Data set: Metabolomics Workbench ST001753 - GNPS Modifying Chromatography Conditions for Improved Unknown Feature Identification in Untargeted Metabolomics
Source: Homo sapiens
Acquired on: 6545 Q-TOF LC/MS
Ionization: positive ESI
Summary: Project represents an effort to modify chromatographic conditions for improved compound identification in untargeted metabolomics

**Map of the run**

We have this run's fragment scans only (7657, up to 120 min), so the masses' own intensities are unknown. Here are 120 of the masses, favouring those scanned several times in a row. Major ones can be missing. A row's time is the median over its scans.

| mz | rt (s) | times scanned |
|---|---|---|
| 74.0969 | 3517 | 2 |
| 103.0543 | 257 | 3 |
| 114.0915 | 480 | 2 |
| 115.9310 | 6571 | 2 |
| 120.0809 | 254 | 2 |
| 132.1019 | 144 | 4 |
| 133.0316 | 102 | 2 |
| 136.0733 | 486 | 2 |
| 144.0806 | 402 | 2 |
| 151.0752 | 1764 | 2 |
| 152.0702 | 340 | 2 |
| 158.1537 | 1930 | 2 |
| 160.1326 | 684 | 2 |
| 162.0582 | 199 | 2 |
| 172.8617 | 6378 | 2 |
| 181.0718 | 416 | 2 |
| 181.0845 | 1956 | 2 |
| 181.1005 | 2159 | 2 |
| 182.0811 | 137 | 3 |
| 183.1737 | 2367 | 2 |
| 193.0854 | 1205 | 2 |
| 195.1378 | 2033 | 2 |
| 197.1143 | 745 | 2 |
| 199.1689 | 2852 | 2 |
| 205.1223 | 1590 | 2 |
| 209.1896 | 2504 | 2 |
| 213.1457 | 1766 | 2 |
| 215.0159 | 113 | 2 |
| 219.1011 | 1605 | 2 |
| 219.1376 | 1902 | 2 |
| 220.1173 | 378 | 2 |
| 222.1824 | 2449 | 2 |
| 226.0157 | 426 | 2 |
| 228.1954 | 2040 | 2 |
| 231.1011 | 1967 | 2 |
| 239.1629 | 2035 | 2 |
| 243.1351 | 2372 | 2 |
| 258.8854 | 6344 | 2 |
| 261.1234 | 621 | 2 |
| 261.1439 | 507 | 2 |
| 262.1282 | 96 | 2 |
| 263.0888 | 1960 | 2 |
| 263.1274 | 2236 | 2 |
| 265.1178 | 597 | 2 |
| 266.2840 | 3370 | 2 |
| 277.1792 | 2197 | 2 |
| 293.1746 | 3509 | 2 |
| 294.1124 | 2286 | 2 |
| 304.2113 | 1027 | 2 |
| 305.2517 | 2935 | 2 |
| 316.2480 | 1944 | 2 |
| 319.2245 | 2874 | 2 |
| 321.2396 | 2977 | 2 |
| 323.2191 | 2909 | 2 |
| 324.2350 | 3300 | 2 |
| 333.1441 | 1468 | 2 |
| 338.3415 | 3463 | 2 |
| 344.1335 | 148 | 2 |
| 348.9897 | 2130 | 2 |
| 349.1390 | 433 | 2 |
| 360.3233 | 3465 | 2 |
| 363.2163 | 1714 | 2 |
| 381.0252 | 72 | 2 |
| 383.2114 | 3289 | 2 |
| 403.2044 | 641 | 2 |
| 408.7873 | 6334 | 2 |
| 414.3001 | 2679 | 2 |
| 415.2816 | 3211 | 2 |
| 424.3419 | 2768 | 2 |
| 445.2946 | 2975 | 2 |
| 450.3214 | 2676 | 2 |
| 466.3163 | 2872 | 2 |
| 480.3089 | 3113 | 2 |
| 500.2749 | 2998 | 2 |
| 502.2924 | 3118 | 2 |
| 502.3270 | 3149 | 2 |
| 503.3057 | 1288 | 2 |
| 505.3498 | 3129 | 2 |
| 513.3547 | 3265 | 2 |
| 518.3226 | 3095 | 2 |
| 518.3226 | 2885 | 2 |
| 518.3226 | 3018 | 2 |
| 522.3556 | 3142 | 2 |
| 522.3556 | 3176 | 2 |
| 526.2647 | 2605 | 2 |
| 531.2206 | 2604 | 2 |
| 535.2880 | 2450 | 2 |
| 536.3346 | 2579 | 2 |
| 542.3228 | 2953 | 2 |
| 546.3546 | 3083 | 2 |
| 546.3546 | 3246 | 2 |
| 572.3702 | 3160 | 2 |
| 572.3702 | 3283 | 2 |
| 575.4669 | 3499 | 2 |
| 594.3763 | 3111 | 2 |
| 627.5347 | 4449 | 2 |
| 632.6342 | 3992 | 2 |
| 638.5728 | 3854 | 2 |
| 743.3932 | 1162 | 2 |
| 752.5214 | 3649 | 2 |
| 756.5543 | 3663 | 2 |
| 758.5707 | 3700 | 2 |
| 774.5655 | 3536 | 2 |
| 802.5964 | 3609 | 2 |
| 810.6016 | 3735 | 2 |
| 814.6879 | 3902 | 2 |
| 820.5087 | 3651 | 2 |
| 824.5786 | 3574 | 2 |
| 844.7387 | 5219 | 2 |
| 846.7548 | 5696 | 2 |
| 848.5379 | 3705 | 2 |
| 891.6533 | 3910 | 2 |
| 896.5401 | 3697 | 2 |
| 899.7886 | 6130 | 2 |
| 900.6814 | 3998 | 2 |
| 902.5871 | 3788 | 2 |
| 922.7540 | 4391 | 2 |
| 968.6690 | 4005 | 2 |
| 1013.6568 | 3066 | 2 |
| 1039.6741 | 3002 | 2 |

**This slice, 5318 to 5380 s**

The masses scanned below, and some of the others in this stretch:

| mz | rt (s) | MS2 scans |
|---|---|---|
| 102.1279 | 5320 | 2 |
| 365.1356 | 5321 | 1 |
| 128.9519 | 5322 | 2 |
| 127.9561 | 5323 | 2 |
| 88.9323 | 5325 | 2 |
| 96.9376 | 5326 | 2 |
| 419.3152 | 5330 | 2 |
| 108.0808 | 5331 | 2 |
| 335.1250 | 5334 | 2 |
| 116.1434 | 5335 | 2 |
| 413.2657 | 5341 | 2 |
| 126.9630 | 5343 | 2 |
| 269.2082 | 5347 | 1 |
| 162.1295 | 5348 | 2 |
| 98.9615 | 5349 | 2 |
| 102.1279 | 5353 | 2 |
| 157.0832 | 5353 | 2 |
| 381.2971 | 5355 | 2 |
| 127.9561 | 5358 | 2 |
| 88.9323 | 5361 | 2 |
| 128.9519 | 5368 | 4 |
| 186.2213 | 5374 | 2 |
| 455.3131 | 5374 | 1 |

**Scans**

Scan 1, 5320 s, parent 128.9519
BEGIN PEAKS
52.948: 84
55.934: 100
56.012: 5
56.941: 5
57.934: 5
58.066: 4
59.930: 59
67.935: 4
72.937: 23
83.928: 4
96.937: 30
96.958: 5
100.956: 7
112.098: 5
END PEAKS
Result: Reads as inorganic or metal-containing ion. Confidence 0.80.

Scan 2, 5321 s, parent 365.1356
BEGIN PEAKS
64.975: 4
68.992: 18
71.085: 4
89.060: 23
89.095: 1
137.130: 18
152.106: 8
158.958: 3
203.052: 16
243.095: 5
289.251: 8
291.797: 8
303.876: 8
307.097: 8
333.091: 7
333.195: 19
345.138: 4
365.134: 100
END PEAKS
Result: Small ions: 89.060 C4H9O2+, 71.085 C5H11+. No confident formula. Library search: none.

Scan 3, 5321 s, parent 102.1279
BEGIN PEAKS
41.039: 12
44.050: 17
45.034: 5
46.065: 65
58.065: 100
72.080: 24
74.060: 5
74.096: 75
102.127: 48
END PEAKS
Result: Tentatively Triethylamine, CCN(CC)CC or a related isomer (C6H15N, [M+H]+). Confidence 0.50.
Ranked candidates for C6H15N [M+H]+:
  0.48 Triethylamine, CCN(CC)CC
  0.52 not listed
Annotated peaks:
  102.127 precursor
  74.096 C4H12N+ (C2H4 lost)
  72.080 C4H10N+ (C2H6 lost)
  58.065 C3H8N+ (C3H8 lost)
  46.065 C2H8N+ (C4H8 lost)
  44.050 C2H6N+ (C4H10 lost)
  41.039 C3H5+

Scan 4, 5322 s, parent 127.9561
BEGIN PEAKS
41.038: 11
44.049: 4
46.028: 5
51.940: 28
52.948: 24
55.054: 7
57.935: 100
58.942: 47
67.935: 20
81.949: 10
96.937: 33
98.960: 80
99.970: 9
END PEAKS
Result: Reads as inorganic or metal-containing ion. Confidence 0.80.

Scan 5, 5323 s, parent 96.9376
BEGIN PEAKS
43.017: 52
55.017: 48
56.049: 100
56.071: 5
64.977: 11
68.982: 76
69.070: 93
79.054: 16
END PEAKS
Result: No confident formula. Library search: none.

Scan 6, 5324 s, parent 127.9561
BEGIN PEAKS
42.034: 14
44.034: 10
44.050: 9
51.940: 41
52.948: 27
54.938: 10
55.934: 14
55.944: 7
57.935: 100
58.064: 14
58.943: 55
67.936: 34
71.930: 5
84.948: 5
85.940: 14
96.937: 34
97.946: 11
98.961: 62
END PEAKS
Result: Reads as inorganic or metal-containing ion. Confidence 0.80.

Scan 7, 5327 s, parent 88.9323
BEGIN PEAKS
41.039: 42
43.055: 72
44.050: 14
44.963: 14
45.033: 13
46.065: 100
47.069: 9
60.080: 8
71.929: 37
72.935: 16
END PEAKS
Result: Reads as iron adduct ion (FeHO2+). Confidence 0.97.

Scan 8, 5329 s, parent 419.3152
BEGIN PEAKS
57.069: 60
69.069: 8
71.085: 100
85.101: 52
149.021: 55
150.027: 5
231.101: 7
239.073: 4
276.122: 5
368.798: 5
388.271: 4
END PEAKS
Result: Best ion formula, uncertain: C26H43O4+. This spectrum alone may not be enough to confirm it. Confidence 0.76.
Annotated peaks:
  85.101 C6H13+
  71.085 C5H11+
  69.069 C5H9+
  57.069 C4H9+

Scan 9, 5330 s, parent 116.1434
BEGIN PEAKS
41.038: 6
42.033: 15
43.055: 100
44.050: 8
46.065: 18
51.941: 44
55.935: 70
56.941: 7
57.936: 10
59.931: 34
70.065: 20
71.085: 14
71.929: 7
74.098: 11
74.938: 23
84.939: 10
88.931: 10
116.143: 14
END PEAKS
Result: Ion C7H18N+, likely [M+H]+ of C7H17N; structure open. Much of the strong signal is not assigned to this ion.

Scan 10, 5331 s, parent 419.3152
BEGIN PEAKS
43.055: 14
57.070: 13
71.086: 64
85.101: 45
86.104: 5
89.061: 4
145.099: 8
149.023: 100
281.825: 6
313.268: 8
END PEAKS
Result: Formula candidates: C26H43O4+, score 0.84. Top candidate: [M+H]+ of C26H42O4. Under C26H43O4+: assigned product ions: 149.023 C8H5O3+, 85.101 C6H13+, 71.086 C5H11+, 57.070 C4H9+, 43.055 C3H7+. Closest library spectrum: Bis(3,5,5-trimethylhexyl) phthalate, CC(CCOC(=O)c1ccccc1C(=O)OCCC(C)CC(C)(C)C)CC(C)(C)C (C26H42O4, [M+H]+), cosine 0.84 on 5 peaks; too weak to name it.

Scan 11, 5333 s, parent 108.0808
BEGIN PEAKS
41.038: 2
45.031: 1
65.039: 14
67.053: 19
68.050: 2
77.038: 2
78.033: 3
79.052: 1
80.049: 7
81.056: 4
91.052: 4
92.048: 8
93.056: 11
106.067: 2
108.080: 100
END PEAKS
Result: Best ion formula, uncertain: C7H10N+. This spectrum alone may not be enough to confirm it. Confidence 0.84.
Annotated peaks:
  108.080 precursor
  93.056 C6H7N+•
  80.049 C5H6N+ (C2H4 lost)
  77.038 C6H5+ (CH5N lost)
  68.050 C4H6N+ (C3H4 lost)
  67.053 C5H7+ (C2H3N lost)
  65.039 C5H5+ (C2H5N lost)
  41.038 C3H5+ (C4H5N lost)

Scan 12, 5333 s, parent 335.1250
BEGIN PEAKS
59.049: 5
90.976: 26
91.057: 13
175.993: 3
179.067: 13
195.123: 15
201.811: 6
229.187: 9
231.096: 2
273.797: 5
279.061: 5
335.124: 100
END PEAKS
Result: Best ion formula, uncertain: C19H20NaO4+.

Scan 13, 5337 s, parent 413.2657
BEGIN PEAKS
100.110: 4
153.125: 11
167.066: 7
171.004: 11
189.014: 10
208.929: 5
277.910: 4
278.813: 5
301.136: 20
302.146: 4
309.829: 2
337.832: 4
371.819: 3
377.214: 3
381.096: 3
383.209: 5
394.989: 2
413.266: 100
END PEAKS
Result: Ion formula C24H38NaO4+; adduct and structure open.

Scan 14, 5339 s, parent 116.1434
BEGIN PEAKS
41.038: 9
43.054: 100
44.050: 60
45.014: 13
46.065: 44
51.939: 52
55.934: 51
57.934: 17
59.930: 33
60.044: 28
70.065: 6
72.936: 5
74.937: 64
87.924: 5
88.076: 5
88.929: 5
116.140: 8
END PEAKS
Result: Ion C7H18N+, likely [M+H]+ of C7H17N; structure open. Much of the strong signal is not assigned to this ion.

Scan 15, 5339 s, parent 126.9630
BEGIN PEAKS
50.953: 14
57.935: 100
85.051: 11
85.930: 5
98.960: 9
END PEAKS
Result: Reads as inorganic or metal-containing ion. Confidence 0.80.

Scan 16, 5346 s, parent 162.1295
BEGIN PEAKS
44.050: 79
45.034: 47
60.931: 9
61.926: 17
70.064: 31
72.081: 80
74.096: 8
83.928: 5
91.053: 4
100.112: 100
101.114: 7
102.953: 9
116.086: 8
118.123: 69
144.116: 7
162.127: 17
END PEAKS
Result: Small ions: 100.112 C6H14N+, 74.096 C4H12N+, 72.081 C4H10N+, 44.050 C2H6N+. No confident formula. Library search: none.

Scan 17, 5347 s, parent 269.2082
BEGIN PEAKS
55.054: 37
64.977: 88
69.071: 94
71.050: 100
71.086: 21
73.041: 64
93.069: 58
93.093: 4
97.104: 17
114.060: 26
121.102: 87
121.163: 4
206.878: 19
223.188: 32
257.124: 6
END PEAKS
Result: Small ions: 71.086 C5H11+, 55.054 C4H7+. No confident formula. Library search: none.

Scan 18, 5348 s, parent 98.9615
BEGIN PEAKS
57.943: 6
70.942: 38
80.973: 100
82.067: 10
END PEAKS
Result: Reads as inorganic or metal-containing ion. Confidence 0.80.

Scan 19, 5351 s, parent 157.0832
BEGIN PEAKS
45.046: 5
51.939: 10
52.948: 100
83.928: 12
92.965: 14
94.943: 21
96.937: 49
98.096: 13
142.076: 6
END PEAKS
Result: Reads as inorganic or metal-containing ion. Confidence 0.80.

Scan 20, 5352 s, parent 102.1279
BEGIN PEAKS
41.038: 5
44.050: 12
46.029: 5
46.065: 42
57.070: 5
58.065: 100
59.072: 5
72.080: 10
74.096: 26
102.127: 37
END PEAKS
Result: Tentatively Triethylamine, CCN(CC)CC or a related isomer (C6H15N, [M+H]+). Confidence 0.50. Class: Organonitrogen compounds.
Ranked candidates for C6H15N [M+H]+:
  0.47 Triethylamine, CCN(CC)CC
  0.53 not listed
Annotated peaks:
  102.127 precursor
  74.096 C4H12N+ (C2H4 lost)
  72.080 C4H10N+ (C2H6 lost)
  58.065 C3H8N+ (C3H8 lost)
  57.070 C4H9+ (C2H7N lost)
  46.065 C2H8N+ (C4H8 lost)
  44.050 C2H6N+ (C4H10 lost)
  41.038 C3H5+

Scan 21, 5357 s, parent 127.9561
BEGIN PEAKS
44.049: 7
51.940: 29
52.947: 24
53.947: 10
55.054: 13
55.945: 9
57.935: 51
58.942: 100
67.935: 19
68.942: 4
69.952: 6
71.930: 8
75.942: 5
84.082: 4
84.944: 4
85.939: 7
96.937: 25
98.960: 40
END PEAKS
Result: Reads as inorganic or metal-containing ion. Confidence 0.80.

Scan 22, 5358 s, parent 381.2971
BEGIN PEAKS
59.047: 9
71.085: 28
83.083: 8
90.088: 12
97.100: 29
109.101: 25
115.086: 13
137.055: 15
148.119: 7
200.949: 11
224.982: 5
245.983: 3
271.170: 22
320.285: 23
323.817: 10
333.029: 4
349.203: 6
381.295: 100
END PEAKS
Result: Small ions: 115.086 C5H11N2O+, 109.101 C8H13+, 97.100 C7H13+, 71.085 C5H11+. No confident formula. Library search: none.

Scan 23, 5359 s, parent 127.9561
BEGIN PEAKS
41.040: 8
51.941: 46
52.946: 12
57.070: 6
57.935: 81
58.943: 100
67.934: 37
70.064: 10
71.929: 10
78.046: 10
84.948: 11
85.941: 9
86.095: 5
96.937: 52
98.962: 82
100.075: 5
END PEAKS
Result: Reads as inorganic or metal-containing ion. Confidence 0.80.

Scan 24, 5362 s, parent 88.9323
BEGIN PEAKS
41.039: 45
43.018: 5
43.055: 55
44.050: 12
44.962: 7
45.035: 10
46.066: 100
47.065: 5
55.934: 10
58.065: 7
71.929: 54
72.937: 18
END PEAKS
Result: Reads as iron adduct ion (FeHO2+). Confidence 0.97.

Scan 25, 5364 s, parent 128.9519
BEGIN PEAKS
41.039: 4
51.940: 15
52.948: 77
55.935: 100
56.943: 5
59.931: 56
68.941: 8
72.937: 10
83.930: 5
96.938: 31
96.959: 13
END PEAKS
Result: Reads as inorganic or metal-containing ion. Confidence 0.80.

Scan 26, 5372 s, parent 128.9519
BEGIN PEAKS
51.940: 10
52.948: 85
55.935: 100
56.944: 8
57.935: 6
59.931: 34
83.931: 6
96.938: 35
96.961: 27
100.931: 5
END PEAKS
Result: Reads as inorganic or metal-containing ion. Confidence 0.80.

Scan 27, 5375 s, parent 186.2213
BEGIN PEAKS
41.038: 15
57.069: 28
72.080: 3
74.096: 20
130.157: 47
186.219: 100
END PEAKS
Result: Small ions: 74.096 C4H12N+, 72.080 C4H10N+, 57.069 C4H9+. No confident formula. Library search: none.

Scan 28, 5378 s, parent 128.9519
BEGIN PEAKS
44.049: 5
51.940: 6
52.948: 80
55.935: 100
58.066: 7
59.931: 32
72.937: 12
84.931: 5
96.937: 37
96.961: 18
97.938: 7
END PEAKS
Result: Reads as inorganic or metal-containing ion. Confidence 0.80.

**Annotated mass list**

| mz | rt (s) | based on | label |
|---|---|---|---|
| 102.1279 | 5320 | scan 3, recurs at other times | tentatively Triethylamine or an isomer, C6H15N [M+H]+, usually a lab contaminant (perhaps background, or a peak's tail) |
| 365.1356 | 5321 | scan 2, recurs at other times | not assigned (perhaps background, or a peak's tail) |
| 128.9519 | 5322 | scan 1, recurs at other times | probably an inorganic or metal-containing ion (perhaps background, or a peak's tail) |
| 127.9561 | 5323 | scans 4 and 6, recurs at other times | probably an inorganic or metal-containing ion (perhaps background, or a peak's tail) |
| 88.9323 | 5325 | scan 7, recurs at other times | probably an iron adduct ion (perhaps background, or a peak's tail) |
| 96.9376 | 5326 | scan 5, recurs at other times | not assigned (perhaps background, or a peak's tail) |
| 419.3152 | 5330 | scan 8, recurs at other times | tentatively C26H43O4+ (perhaps background, or a peak's tail) |
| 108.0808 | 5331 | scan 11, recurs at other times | tentatively C7H10N+ (perhaps background, or a peak's tail) |
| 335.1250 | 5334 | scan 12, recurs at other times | tentatively C19H20NaO4+ (perhaps background, or a peak's tail) |
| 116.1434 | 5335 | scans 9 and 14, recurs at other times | probably C7H17N [M+H]+ (the spectrum may be mixed) (perhaps background, or a peak's tail) |
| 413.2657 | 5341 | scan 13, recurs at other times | probably C24H38NaO4+ (perhaps background, or a peak's tail) |
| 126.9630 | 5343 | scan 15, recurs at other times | probably an inorganic or metal-containing ion (perhaps background, or a peak's tail) |
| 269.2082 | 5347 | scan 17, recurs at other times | not assigned (perhaps background, or a peak's tail) |
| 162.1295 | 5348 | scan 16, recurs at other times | not assigned (perhaps background, or a peak's tail) |
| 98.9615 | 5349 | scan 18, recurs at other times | probably an inorganic or metal-containing ion (perhaps background, or a peak's tail) |
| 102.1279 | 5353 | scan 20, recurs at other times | tentatively Triethylamine or an isomer, C6H15N [M+H]+, usually a lab contaminant (perhaps background, or a peak's tail) |
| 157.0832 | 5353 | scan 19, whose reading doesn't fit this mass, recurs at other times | not assigned (perhaps background, or a peak's tail) |
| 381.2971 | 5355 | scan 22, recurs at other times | not assigned (perhaps background, or a peak's tail) |
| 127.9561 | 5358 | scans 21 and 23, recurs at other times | probably an inorganic or metal-containing ion (perhaps background, or a peak's tail) |
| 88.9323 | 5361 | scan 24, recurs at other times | probably an iron adduct ion (perhaps background, or a peak's tail) |
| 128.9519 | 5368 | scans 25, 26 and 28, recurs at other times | probably an inorganic or metal-containing ion (perhaps background, or a peak's tail) |
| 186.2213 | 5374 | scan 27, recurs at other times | not assigned (perhaps background, or a peak's tail) |
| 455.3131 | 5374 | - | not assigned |